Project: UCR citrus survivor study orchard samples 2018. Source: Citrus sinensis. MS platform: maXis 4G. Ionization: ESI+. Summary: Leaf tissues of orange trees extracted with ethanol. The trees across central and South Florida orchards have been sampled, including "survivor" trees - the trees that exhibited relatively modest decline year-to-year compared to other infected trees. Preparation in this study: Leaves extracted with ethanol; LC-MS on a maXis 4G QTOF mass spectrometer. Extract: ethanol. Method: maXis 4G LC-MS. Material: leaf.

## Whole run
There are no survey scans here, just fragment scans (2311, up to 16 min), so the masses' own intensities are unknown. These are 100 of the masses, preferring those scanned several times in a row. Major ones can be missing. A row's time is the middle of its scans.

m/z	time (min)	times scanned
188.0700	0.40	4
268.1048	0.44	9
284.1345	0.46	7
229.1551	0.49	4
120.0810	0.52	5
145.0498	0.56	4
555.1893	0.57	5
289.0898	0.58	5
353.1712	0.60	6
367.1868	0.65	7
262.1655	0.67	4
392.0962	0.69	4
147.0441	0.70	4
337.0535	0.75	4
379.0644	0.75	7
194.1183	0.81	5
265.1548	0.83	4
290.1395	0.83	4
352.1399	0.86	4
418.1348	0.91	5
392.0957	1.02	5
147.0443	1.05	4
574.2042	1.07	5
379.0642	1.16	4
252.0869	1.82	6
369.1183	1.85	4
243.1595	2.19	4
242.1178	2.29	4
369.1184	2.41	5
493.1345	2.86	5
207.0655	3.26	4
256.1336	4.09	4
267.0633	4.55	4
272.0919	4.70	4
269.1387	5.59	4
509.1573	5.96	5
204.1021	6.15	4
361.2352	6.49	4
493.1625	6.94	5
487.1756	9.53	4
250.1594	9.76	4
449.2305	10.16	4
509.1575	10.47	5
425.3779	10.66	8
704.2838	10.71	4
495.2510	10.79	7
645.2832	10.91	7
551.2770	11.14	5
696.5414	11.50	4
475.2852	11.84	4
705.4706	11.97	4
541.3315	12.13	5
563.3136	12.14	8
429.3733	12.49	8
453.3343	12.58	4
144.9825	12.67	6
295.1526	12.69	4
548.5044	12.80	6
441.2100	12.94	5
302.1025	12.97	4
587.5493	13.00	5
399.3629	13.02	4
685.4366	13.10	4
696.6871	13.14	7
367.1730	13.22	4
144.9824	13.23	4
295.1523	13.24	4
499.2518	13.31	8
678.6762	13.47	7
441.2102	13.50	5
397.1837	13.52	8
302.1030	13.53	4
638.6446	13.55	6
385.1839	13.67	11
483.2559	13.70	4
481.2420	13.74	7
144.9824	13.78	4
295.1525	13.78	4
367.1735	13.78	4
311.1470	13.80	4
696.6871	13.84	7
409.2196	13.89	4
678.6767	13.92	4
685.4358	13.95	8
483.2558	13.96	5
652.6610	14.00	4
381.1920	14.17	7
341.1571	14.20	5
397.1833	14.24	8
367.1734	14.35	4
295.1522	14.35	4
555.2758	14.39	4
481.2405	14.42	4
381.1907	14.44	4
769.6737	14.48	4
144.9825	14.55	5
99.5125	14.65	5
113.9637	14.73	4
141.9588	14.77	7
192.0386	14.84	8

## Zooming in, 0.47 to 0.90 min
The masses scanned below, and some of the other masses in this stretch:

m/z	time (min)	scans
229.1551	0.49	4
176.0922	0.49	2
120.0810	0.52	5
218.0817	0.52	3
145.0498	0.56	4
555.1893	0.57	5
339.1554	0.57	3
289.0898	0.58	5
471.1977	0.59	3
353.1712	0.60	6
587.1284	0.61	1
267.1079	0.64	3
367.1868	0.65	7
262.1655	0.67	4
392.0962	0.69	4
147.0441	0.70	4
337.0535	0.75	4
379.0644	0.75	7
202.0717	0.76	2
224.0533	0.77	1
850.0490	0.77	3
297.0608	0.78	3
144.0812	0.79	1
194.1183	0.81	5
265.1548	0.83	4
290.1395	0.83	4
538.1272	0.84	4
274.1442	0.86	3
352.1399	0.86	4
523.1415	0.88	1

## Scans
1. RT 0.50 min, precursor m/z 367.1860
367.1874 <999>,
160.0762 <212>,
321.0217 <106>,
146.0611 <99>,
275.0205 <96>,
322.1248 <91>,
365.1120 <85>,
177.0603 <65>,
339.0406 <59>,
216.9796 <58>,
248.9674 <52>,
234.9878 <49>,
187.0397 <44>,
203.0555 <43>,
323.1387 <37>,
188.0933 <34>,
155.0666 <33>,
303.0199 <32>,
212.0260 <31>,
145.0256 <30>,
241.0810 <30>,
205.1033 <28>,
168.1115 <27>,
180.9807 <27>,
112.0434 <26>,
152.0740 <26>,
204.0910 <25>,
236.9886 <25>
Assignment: Tentative composition C18H27N2O6+. This scan alone may not settle the call.

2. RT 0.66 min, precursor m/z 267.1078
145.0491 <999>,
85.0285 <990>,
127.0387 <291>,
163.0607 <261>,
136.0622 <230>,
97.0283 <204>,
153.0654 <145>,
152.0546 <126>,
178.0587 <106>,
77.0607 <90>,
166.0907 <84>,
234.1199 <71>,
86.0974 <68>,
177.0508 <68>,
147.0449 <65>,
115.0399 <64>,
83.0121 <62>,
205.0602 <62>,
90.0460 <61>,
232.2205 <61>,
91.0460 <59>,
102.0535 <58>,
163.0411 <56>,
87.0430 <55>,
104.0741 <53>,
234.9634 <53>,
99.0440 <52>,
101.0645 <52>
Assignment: Tentative composition C10H19O8+. Confidence 0.57.
Assigned peaks:
  77.0607 C3H9O2+
  83.0121 C4H3O2+
  85.0285 C4H5O2+
  97.0283 C5H5O2+
  99.0440 C5H7O2+
  115.0399 C5H7O3+
  127.0387 C6H7O3+
  145.0491 C6H9O4+
  147.0449 C9H7O2+
  163.0607 C6H11O5+

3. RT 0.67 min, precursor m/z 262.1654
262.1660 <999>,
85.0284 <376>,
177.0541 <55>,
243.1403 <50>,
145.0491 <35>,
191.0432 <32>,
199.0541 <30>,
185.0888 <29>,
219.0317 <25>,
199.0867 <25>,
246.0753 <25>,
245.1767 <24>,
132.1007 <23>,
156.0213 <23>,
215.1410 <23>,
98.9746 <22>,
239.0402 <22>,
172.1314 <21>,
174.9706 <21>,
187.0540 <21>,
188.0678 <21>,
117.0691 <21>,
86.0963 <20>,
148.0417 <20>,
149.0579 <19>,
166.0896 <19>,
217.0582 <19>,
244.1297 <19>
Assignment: [M+H]+ of CAR 5:0;O, C12H23NO5 (rule-based lipid annotation). Only the carbons, unsaturation and extra oxygens of the chain are known.
Assigned peaks:
  85.0284 C4H5O2+
  86.0963 C5H12N+
  117.0691 C9H9+
  145.0491 C6H9O4+
  262.1660 C12H24NO5+ (precursor)

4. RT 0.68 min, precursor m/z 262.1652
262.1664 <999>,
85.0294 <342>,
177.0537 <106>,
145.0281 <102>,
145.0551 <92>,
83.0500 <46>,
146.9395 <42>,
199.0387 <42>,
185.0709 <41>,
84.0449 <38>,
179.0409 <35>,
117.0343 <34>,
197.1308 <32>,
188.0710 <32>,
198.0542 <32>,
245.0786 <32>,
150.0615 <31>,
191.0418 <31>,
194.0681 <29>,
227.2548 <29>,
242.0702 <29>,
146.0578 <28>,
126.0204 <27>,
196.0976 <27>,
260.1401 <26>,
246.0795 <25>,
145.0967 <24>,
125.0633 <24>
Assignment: Small ions: 84.0449 C4H6NO+.

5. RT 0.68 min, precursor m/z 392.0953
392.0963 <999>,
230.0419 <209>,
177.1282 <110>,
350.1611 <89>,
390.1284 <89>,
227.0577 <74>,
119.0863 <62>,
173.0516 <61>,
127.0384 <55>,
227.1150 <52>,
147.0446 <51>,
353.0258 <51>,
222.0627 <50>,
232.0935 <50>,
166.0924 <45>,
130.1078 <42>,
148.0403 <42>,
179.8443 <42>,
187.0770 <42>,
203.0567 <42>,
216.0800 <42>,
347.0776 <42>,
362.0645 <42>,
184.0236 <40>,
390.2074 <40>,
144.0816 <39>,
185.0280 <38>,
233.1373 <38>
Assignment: Precursor loses C6H10O5 to 230.0419.

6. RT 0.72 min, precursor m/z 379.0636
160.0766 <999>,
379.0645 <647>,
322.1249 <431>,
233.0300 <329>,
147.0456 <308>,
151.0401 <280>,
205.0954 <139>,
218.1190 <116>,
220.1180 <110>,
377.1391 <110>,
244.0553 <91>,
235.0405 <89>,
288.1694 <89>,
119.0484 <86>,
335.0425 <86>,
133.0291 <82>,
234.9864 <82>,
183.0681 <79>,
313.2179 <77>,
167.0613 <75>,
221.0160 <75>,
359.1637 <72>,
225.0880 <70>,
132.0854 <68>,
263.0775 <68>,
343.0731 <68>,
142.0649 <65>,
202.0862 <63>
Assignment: Tentative composition C15H21Cl2N2O3S+. This scan alone may not settle the call. Confidence 0.72.
Candidates for C15H20Cl2N2O3S [M+H]+, with the chance of each:
  CCN(CC)C(=O)CSCC(=O)Nc1cc(OC)c(Cl)cc1Cl 0.30
  not listed 0.70
Assigned peaks:
  119.0484 C8H7O+
  133.0291 C8H5O2+
  142.0649 C10H8N+
  151.0401 C8H7O3+
  160.0766 C10H10NO+
  183.0681 C9H12ClN2+
  202.0862 C12H12NO2+
  234.9864 C8H9Cl2N2S+
  235.0405 C9H13Cl2N2O+
  244.0553 C11H15ClNOS+
  379.0645 C15H21Cl2N2O3S+ (precursor)

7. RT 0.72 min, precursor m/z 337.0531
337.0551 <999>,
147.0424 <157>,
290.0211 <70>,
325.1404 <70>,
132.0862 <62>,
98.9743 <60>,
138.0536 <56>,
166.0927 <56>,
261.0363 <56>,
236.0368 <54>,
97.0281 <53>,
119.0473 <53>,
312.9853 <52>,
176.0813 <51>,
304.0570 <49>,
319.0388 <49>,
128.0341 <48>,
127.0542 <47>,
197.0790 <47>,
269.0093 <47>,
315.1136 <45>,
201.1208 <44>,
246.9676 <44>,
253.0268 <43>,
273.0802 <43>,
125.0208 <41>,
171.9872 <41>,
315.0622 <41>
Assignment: Tentative composition C13H14NaO9+. This ion alone may not settle the call.

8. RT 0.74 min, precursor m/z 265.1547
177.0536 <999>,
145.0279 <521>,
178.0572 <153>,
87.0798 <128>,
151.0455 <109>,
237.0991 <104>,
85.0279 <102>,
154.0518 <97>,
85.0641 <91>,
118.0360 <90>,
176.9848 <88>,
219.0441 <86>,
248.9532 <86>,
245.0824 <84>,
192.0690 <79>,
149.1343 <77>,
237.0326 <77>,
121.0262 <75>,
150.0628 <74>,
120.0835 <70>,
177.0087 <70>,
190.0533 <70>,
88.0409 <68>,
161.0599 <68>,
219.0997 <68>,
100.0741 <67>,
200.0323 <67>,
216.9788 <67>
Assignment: Tentative composition C14H21N2O3+.

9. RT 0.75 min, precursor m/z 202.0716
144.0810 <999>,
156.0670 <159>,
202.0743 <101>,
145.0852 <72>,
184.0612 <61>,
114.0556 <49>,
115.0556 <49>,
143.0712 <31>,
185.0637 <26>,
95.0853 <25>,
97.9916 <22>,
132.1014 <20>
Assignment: Tentative composition C8H12NO5+. This scan alone may not settle the call. Some main peaks are unassigned, so the spectrum may be mixed.

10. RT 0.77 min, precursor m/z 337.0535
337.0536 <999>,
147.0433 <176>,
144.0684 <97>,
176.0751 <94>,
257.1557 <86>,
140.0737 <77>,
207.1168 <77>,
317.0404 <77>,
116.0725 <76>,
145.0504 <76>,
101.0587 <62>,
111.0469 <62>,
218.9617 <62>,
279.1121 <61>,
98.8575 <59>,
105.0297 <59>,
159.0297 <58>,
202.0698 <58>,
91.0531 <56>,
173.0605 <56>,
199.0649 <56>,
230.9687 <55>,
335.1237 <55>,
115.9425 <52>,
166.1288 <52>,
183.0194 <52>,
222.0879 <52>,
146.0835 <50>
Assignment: Tentative composition C13H14NaO9+. This ion alone may not settle the call.

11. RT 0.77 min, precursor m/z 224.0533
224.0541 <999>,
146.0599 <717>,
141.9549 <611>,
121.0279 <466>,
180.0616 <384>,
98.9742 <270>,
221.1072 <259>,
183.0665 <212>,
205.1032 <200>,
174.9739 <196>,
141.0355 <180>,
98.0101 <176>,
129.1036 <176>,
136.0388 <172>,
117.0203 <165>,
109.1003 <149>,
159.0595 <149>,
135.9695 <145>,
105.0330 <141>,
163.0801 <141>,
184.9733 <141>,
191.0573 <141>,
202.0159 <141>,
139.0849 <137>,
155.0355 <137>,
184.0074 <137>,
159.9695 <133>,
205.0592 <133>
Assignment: Tentative composition C8H11NNaO5+. This ion alone may not settle the call. Some main peaks are unassigned, so the spectrum may be mixed.

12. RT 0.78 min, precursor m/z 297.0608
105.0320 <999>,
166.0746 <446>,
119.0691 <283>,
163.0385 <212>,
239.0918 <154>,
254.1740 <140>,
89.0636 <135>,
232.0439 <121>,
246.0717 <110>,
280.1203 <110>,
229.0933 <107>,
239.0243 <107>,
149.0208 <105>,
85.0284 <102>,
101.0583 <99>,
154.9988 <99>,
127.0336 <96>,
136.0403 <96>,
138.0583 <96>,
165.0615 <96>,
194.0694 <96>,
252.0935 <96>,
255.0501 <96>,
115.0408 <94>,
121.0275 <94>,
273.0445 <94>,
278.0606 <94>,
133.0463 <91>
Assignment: Tentative composition C13H13O8+.

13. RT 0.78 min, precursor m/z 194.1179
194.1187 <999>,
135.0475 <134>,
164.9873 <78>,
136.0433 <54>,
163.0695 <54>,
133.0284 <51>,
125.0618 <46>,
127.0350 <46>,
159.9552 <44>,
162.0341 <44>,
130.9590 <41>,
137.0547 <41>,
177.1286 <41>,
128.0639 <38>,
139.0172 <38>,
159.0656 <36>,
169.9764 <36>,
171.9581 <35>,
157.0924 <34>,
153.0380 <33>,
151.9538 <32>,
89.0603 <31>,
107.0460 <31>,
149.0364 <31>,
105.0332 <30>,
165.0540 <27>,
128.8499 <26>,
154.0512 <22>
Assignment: Tentative composition C11H16NO2+.

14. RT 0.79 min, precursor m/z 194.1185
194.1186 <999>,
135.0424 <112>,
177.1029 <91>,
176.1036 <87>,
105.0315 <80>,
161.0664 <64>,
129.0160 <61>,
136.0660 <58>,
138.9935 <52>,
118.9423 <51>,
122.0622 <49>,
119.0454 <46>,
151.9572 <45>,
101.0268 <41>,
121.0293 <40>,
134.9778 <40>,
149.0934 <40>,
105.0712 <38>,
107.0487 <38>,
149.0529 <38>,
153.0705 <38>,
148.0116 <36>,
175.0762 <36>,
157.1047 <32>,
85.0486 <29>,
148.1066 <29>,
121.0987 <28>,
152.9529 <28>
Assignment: Tentative composition C11H16NO2+. This scan alone may not settle the call.

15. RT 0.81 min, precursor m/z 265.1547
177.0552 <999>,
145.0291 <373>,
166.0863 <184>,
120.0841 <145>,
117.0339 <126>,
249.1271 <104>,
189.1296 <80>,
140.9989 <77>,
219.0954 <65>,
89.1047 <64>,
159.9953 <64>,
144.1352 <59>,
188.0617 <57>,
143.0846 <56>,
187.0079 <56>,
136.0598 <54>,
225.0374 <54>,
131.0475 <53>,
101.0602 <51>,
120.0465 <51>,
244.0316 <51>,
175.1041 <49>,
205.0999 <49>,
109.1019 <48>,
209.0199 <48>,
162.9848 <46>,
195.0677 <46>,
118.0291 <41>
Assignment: [M+H]+ of C14H20N2O3; best candidate, uncertain: Feruloylputrescine, COc1cc(C=CC(=O)NCCCCN)ccc1O. Confidence 0.52. Class: Cinnamic acids and derivatives.
Candidates for C14H20N2O3 [M+H]+, with the chance of each:
  Feruloylputrescine, COc1cc(C=CC(=O)NCCCCN)ccc1O 0.52
  COc1ccc(C=CC(=O)NCCCCN)cc1O 0.06
  not listed 0.42
Assigned peaks:
  101.0602 C5H9O2+
  109.1019 C8H13+
  117.0339 C8H5O+
  118.0291 C7H4NO+
  145.0291 C9H5O2+
  166.0863 C9H12NO2+ (loss of C5H9NO)
  177.0552 C10H9O3+ (loss of C4H12N2)

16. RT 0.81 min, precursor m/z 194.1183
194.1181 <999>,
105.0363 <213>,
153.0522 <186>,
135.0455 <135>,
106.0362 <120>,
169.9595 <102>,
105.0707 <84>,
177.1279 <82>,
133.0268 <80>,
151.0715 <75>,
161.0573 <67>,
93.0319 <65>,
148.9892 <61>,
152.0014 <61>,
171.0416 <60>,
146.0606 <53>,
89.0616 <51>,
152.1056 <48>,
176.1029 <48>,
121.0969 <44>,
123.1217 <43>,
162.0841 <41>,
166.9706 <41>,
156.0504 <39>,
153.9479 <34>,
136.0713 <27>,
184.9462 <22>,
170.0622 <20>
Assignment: Tentative composition C11H16NO2+. This scan alone may not settle the call.

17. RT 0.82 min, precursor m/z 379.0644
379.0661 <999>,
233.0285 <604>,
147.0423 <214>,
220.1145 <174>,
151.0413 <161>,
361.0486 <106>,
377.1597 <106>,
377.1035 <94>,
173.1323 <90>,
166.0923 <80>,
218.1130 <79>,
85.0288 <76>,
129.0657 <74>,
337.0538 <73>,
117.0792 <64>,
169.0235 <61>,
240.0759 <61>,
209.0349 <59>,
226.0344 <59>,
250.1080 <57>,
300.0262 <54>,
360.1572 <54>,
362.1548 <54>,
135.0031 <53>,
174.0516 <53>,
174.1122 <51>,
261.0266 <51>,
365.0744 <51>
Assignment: Tentative composition C15H16NaO10+. This scan alone may not settle the call.

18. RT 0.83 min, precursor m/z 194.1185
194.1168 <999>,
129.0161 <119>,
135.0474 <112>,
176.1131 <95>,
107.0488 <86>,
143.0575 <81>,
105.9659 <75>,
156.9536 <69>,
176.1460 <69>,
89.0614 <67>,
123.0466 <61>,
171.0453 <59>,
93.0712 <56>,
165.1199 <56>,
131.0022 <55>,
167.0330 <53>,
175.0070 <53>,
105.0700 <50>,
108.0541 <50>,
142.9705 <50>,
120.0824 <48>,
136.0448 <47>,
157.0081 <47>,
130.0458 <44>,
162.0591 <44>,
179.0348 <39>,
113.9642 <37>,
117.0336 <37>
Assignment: Tentative composition C11H16NO2+. This scan alone may not settle the call.

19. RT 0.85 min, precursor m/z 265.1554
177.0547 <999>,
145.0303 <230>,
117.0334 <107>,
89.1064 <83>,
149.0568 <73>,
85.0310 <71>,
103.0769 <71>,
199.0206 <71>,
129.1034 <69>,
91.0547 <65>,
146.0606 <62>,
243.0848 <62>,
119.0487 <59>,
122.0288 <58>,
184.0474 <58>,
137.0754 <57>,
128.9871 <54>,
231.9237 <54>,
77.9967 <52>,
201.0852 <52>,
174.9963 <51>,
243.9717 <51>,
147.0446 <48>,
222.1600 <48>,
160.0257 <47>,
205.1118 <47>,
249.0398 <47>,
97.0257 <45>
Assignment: [M+H]+ of C14H20N2O3; best candidate, uncertain: Feruloylputrescine, COc1cc(C=CC(=O)NCCCCN)ccc1O. Confidence 0.60.
Candidates for C14H20N2O3 [M+H]+, with the chance of each:
  Feruloylputrescine, COc1cc(C=CC(=O)NCCCCN)ccc1O 0.60
  COc1ccc(C=CC(=O)NCCCCN)cc1O 0.14
  not listed 0.26
Assigned peaks:
  77.9967 C4NO+
  89.1064 C4H13N2+
  91.0547 C7H7+
  117.0334 C8H5O+
  119.0487 C8H7O+
  146.0606 C9H8NO+
  147.0446 C9H7O2+
  177.0547 C10H9O3+ (loss of C4H12N2)

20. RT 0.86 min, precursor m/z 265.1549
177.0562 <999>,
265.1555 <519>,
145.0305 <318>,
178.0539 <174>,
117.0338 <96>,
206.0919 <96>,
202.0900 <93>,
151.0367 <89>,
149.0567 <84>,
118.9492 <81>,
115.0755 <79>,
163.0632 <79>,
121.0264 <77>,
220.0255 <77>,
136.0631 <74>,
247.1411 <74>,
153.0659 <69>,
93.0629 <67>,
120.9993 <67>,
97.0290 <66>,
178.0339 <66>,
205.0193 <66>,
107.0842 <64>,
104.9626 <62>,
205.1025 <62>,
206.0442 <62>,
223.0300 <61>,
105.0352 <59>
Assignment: Composition C14H21N2O3+; not identified further.

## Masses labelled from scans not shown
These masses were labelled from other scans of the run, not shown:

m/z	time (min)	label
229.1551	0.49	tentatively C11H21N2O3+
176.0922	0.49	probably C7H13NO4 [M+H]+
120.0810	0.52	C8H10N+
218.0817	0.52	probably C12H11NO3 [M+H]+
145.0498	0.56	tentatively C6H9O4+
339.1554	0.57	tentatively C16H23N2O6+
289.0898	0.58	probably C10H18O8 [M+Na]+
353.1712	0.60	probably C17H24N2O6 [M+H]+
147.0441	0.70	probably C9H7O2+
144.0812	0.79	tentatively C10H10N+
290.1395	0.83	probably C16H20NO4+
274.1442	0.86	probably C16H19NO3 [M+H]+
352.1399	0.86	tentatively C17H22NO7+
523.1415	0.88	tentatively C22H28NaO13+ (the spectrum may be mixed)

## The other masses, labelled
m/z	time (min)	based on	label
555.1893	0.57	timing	probably [2M+Na]+ of the molecule that gives 289.0898 (C10H18O8)
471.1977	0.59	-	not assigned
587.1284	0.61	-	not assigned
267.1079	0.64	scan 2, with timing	probably [M+H]+ of the molecule that gives 289.0898 (C10H18O8)
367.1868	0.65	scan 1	tentatively C18H27N2O6+
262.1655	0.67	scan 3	CAR 5:0;O, C12H23NO5 [M+H]+
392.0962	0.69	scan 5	not assigned
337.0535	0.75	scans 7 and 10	tentatively C13H14NaO9+
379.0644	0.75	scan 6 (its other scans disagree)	tentatively C15H21Cl2N2O3S+
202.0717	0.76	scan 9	tentatively C8H12NO5+ (the spectrum may be mixed)
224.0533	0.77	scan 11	tentatively C8H11NNaO5+ (the spectrum may be mixed)
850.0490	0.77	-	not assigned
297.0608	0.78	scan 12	tentatively C13H13O8+
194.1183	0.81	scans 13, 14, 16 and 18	tentatively C11H16NO2+
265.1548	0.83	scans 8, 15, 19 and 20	tentatively Feruloylputrescine, C14H20N2O3 [M+H]+
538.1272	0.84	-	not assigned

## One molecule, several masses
- At 0.58 min, 3 masses probably come from one molecule, C10H18O8: 289.0898 [M+Na]+, 267.1079 [M+H]+ and 555.1893 [2M+Na]+.